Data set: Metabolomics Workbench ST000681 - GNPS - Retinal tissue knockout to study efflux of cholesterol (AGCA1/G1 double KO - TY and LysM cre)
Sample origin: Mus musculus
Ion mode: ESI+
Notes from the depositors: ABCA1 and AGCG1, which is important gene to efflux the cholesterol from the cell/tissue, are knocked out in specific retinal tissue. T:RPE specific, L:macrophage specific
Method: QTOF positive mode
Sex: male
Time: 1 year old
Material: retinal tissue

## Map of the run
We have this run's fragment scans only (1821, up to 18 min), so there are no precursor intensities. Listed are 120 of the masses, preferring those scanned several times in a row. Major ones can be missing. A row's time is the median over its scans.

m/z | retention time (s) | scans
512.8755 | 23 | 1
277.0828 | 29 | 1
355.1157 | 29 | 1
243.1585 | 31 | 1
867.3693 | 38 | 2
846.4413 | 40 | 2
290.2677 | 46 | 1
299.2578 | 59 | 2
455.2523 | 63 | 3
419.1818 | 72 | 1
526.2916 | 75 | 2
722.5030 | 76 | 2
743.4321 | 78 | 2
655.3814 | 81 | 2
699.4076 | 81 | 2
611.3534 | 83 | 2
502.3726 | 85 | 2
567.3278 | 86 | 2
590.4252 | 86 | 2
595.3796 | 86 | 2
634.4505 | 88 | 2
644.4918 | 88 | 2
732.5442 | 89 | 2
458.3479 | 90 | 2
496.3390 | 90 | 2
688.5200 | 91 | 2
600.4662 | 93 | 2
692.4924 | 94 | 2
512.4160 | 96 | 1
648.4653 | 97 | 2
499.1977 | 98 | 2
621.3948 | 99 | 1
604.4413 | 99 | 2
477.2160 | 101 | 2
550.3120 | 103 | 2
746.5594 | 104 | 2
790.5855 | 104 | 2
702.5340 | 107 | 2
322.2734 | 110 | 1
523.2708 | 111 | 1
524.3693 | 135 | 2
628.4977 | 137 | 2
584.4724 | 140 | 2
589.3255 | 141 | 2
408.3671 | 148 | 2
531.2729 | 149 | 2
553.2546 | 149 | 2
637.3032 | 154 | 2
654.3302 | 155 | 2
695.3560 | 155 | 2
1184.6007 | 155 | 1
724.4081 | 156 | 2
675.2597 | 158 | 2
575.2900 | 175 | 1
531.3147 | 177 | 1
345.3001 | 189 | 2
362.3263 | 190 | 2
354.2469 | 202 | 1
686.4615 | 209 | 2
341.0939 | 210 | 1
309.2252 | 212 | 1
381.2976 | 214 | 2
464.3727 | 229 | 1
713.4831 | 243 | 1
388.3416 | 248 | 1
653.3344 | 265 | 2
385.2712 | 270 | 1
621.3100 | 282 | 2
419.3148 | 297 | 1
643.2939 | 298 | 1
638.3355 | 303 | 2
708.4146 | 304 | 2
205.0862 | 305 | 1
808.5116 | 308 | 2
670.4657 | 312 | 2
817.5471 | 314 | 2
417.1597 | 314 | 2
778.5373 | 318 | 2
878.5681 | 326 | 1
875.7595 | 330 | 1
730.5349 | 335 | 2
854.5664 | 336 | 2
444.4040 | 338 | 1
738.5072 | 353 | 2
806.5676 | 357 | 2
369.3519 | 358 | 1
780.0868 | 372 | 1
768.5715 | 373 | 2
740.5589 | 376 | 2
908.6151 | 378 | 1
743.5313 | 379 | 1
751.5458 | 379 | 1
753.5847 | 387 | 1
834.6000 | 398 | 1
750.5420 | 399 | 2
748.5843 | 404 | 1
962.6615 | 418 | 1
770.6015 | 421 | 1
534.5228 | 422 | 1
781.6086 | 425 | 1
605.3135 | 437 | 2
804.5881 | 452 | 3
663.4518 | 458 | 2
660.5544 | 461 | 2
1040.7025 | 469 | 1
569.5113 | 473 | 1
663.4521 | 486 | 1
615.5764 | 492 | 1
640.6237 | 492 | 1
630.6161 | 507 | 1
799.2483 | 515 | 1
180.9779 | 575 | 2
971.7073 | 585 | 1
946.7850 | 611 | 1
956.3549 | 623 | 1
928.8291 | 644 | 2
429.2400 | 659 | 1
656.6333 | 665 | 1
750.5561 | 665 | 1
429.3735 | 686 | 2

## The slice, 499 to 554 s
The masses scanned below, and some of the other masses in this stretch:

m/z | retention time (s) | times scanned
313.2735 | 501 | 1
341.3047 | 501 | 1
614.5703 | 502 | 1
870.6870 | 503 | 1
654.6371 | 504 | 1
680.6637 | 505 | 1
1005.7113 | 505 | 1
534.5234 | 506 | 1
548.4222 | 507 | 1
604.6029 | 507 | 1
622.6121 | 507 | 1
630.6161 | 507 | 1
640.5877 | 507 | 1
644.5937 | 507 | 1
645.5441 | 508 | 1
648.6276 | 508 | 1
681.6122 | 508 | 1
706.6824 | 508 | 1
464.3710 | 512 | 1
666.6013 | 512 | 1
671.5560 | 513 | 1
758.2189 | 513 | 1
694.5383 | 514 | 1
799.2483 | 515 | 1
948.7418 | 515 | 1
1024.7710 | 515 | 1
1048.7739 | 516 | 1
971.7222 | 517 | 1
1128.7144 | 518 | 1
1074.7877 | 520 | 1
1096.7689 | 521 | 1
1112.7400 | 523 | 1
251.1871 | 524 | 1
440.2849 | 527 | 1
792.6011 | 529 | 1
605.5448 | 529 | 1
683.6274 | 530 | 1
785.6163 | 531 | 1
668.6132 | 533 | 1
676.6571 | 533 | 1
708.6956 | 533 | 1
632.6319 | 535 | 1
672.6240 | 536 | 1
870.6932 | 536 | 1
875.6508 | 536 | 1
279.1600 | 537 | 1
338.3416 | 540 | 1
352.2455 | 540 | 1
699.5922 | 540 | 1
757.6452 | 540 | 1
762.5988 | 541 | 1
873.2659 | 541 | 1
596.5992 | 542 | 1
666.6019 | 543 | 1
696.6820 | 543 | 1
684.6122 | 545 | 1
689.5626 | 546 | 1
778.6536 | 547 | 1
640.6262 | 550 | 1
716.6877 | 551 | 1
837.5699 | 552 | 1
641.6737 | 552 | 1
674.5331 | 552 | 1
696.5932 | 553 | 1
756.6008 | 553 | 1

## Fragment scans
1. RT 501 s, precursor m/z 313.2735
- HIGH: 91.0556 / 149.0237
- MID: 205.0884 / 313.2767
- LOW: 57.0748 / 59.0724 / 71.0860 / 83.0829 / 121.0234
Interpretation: Tentative composition C19H37O3+. Possibly formed in the source.

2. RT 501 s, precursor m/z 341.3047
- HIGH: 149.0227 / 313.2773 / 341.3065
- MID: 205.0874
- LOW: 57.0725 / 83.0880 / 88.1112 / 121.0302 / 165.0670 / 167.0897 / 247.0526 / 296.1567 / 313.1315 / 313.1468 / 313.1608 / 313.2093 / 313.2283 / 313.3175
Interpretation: Tentative composition C21H41O3+. Possibly formed in the source.

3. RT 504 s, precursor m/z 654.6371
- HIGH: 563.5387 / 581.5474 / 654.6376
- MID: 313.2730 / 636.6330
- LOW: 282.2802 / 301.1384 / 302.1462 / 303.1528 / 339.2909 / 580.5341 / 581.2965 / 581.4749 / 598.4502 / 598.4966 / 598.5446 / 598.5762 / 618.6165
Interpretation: Tentative composition C41H84NO4+.

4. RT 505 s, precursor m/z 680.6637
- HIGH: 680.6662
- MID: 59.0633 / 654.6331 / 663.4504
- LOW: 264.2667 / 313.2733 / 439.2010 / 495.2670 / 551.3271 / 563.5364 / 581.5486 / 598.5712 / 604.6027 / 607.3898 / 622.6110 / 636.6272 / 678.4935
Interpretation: Reads as inorganic or metal-containing ion. This scan alone may not settle the call. Confidence 0.76.

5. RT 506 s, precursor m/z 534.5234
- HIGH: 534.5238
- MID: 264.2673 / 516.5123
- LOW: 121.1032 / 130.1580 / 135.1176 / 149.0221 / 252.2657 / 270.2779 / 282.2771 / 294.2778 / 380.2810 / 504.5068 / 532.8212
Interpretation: Ion formula C35H68NO2+; adduct and structure open. This scan alone may not settle the call. Confidence 0.97.
Peaks: 516.5123: C35H66NO+; 534.5238: precursor

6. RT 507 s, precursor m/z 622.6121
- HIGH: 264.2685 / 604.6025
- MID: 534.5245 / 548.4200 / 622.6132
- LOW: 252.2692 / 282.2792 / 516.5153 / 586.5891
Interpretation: ceramide; Cer 18:1;O2/22:0; C40H79NO3; [M+H]+.
Peaks: 252.2692: C17H34N+; 264.2685: C18H34N+; 282.2792: C18H36NO+; 534.5245: C35H68NO2+; 604.6025: C40H78NO2+; 622.6132: precursor

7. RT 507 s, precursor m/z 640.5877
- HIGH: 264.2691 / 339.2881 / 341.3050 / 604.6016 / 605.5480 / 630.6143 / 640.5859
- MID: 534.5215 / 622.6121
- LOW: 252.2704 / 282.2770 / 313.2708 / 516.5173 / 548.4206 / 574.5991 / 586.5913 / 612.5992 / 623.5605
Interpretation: Ion formula C39H78NO5+; adduct and structure open. This scan alone may not settle the call.

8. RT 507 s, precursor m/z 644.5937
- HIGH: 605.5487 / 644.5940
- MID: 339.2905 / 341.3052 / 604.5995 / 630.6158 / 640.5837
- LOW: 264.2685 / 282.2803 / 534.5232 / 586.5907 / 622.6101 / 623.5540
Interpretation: Comes out with scan 6, and together they fit one molecule, C40H79NO3, as [M+H]+ there and [M+Na]+ here. That would make the ion C40H79NNaO3+.

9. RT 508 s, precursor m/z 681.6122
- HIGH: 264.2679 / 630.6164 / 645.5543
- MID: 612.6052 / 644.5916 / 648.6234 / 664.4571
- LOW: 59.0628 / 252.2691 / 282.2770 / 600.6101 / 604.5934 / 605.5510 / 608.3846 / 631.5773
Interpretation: Tentative composition C41H81N2O5+. Some main peaks are unassigned, so the spectrum may be mixed.

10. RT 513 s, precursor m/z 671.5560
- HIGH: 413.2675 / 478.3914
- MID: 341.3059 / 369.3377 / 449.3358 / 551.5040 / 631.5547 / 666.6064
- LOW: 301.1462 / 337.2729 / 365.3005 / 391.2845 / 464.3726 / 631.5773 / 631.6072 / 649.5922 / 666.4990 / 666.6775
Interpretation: Tentative composition C41H76NaO5+. Another ion of the same compound would help confirm this.

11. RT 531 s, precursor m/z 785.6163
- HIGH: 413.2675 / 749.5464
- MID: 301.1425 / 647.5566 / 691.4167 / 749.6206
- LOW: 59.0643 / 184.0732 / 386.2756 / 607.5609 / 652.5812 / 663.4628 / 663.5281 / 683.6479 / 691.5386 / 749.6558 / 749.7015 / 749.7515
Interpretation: A weak lead: PC O-36:4, C44H82NO7P, [M+NH4]+. Confidence 0.58.
Peaks: 184.0732: C5H15NO4P+; 652.5812: C40H79NO3P+

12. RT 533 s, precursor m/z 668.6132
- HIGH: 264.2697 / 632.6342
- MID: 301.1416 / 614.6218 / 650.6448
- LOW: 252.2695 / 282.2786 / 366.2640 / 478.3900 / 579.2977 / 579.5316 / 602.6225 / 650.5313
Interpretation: Tentative composition C41H82NO5+. This scan alone may not settle the call. Some main peaks are unassigned, so the spectrum may be mixed.

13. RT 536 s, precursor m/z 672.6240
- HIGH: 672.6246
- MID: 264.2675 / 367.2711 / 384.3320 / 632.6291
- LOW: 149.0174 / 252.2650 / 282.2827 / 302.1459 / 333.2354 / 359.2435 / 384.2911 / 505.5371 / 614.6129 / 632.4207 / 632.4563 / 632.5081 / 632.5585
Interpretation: Ion formula C42H83NNaO3+; adduct and structure open. This scan alone may not settle the call.

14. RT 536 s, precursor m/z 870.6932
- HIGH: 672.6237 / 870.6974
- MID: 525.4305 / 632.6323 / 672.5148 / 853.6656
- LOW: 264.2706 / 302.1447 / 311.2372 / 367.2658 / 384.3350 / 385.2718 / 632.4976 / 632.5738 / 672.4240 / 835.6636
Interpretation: A weak lead: PC 42:2, C50H97NO8P, [M]+. Confidence 0.58.
Peaks: 264.2706: C18H34N+; 385.2718: C18H42O6P+; 525.4305: C28H62O6P+; 632.5738: C37H79NO4P+; 632.6323: C42H82NO2+; 853.6656: C50H94O8P+; 870.6974: precursor

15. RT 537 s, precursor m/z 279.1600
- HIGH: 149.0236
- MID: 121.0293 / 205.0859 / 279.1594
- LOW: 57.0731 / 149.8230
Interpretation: Ion C16H23O4+, likely [M+H]+ of C16H22O4; structure open. Confidence 0.82.
Peaks: 121.0293: C7H5O2+; 149.0236: C8H5O3+; 205.0859: C12H13O3+; 279.1594: precursor
Ranked candidates for C16H22O4 [M+H]+: Octyl hydrogen phthalate, CCCCCCCCOC(=O)c1ccccc1C(=O)O 44%; Dibutyl phthalate, CCCCOC(=O)c1ccccc1C(=O)OCCCC 17%; Diisobutyl phthalate, CC(C)COC(=O)c1ccccc1C(=O)OCC(C)C 4%; not listed 35%

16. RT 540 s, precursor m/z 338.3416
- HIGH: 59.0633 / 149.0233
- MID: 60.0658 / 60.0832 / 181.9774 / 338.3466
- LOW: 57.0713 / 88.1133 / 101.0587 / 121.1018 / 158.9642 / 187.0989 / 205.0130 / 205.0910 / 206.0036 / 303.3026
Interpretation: Tentative composition C22H44NO+. The call may need more than this one scan. Some main peaks are unassigned, so the spectrum may be mixed.

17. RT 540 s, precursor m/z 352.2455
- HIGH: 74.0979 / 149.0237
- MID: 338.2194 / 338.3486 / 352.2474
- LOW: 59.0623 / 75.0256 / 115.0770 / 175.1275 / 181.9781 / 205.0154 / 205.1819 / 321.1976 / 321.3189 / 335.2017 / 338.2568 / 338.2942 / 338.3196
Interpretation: Ion formula C20H34NO4+; adduct and structure open. This scan alone may not settle the call.

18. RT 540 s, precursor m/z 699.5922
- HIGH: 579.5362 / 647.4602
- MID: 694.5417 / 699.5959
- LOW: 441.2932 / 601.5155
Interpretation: Reads as inorganic or metal-containing ion. This scan alone may not settle the call. Confidence 0.76.

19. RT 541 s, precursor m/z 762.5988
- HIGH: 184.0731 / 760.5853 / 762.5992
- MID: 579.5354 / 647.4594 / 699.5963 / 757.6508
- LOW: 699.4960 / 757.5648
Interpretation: Ion formula C42H85NO8P+; adduct and structure open.

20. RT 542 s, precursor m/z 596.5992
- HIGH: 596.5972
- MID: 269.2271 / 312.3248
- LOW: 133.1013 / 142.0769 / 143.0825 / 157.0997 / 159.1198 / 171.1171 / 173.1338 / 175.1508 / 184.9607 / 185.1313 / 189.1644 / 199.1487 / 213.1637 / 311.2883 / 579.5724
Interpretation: Small ions: 173.1338 C13H17+, 171.1171 C13H15+, 133.1013 C10H13+. Formula: undetermined. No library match.

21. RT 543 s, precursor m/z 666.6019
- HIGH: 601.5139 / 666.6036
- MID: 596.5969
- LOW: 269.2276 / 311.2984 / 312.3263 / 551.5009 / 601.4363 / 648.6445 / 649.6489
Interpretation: Tentative composition C41H80NO5+. Another ion of the same compound would help confirm this.

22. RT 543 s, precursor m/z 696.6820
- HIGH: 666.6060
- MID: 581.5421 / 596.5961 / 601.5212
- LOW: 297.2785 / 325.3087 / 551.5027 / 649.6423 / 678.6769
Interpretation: Reads as inorganic or metal-containing ion. Confidence 0.65.

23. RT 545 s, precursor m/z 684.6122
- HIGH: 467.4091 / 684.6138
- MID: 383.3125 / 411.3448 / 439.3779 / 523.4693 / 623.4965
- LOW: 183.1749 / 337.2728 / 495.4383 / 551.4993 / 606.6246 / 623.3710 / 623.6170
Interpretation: triacylglycerol; TG 38:0; C41H78O6; [M+NH4]+. Sum composition; the individual chains are not resolved.
Peaks: 439.3779: C27H51O4+; 467.4091: C29H55O4+; 684.6138: precursor

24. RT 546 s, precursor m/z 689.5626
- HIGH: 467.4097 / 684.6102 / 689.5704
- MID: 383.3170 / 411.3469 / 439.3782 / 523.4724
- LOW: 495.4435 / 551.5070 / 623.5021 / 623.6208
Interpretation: Elutes with scan 23, and together they fit one molecule, C41H78O6, as [M+NH4]+ there and [M+Na]+ here. That would make the ion C41H78NaO6+.
Peaks: 383.3170: C23H43O4+; 495.4435: C31H59O4+; 551.5070: C35H67O4+; 689.5704: precursor

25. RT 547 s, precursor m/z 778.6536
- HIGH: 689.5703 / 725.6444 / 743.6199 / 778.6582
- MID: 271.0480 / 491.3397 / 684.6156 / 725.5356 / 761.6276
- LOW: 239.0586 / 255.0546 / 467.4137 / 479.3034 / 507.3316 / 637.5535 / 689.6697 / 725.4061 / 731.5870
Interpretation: Mass differences fit NH3 to 761.6276, H2O + NH3 to 743.6199. Formula: undetermined. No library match.

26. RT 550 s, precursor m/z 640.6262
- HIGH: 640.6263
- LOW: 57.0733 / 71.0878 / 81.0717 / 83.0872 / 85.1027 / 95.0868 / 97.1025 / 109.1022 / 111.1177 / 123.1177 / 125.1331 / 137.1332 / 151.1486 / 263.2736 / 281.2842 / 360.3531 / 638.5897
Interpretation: Small ions: 151.1486 C11H19+, 137.1332 C10H17+, 125.1331 C9H17+, 123.1177 C9H15+, 111.1177 C8H15+, 109.1022 C8H13+, 95.0868 C7H11+. Formula: undetermined. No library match.

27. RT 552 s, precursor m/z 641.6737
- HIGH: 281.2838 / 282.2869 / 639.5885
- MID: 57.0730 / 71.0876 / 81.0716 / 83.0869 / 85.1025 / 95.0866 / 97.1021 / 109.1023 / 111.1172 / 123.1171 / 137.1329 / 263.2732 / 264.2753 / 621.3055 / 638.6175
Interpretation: Small ions: 137.1329 C10H17+, 123.1171 C9H15+, 111.1172 C8H15+, 109.1023 C8H13+, 97.1021 C7H13+, 95.0866 C7H11+. Formula: undetermined. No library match.

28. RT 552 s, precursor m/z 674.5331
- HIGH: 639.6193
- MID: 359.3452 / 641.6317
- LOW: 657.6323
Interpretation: Reads as inorganic or metal-containing ion. Confidence 0.80.

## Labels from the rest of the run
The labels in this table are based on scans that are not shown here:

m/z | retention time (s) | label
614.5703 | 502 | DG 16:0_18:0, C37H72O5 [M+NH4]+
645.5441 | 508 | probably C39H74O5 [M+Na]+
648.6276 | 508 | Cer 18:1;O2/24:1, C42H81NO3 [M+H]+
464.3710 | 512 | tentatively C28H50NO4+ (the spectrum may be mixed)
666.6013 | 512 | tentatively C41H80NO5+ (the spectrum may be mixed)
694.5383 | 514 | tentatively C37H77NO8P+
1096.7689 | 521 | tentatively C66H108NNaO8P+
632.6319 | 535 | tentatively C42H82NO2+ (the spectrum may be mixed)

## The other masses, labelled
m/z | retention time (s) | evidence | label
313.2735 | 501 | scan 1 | tentatively C19H37O3+
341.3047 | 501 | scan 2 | tentatively C21H41O3+
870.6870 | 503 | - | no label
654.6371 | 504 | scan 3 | tentatively C41H84NO4+
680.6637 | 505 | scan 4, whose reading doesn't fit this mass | no label
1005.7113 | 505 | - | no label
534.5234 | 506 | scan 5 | probably C35H68NO2+
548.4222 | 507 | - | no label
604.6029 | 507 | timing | probably [M+H-H2O]+ of the molecule that gives 622.6121 (Cer 18:1;O2/22:0)
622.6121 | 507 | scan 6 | Cer 18:1;O2/22:0, C40H79NO3 [M+H]+
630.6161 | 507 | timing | probably [M+H-H2O]+ of the molecule that gives 648.6276 (Cer 18:1;O2/24:1)
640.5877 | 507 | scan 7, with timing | probably [M+NH4]+ of the molecule that gives 645.5441 (C39H74O5)
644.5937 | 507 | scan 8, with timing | probably [M+Na]+ of the molecule that gives 622.6121 (Cer 18:1;O2/22:0)
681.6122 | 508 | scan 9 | tentatively C41H81N2O5+ (the spectrum may be mixed)
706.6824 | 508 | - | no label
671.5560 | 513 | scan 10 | tentatively C41H76NaO5+
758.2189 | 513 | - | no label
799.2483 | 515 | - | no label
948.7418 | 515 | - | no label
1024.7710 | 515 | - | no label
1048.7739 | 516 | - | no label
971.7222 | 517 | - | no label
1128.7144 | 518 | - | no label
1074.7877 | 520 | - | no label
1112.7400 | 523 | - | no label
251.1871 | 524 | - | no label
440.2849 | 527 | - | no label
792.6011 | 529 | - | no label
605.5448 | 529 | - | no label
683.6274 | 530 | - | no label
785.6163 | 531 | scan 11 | tentatively PC O-36:4, C44H82NO7P [M+NH4]+
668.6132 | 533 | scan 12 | tentatively C41H82NO5+ (the spectrum may be mixed)
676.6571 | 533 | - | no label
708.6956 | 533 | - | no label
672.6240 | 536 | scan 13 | probably C42H83NNaO3+
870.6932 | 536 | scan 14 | tentatively PC 42:2, C50H97NO8P [M]+
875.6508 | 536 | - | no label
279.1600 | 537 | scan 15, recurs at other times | probably C16H22O4 [M+H]+ (perhaps background, or a peak's tail)
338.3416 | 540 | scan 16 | tentatively C22H44NO+ (the spectrum may be mixed)
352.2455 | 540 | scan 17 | probably C20H34NO4+
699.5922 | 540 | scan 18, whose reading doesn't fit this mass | no label
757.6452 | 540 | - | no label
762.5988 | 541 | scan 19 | probably C42H85NO8P+
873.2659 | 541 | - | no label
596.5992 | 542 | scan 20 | no label
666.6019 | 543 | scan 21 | tentatively C41H80NO5+
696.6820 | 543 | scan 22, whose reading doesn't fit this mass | no label
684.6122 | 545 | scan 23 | TG 38:0, C41H78O6 [M+NH4]+
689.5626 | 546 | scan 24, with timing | probably [M+Na]+ of the molecule that gives 684.6122 (TG 38:0)
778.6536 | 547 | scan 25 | no label
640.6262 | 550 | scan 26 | no label
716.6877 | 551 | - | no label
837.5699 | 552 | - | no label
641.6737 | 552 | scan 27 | no label
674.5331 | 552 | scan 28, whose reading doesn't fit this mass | no label
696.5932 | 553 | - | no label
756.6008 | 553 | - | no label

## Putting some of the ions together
- At 507 s, 3 masses probably come from one molecule, Cer 18:1;O2/22:0 (C40H79NO3): 622.6121 [M+H]+, 644.5937 [M+Na]+ and 604.6029 [M+H-H2O]+.
- At 508 s, 2 masses probably come from one molecule, C39H74O5: 645.5441 [M+Na]+ and 640.5877 [M+NH4]+.
- At 508 s, 2 masses probably come from one molecule, Cer 18:1;O2/24:1 (C42H81NO3): 648.6276 [M+H]+ and 630.6161 [M+H-H2O]+.
- At 545 s, 2 masses probably come from one molecule, TG 38:0 (C41H78O6): 684.6122 [M+NH4]+ and 689.5626 [M+Na]+.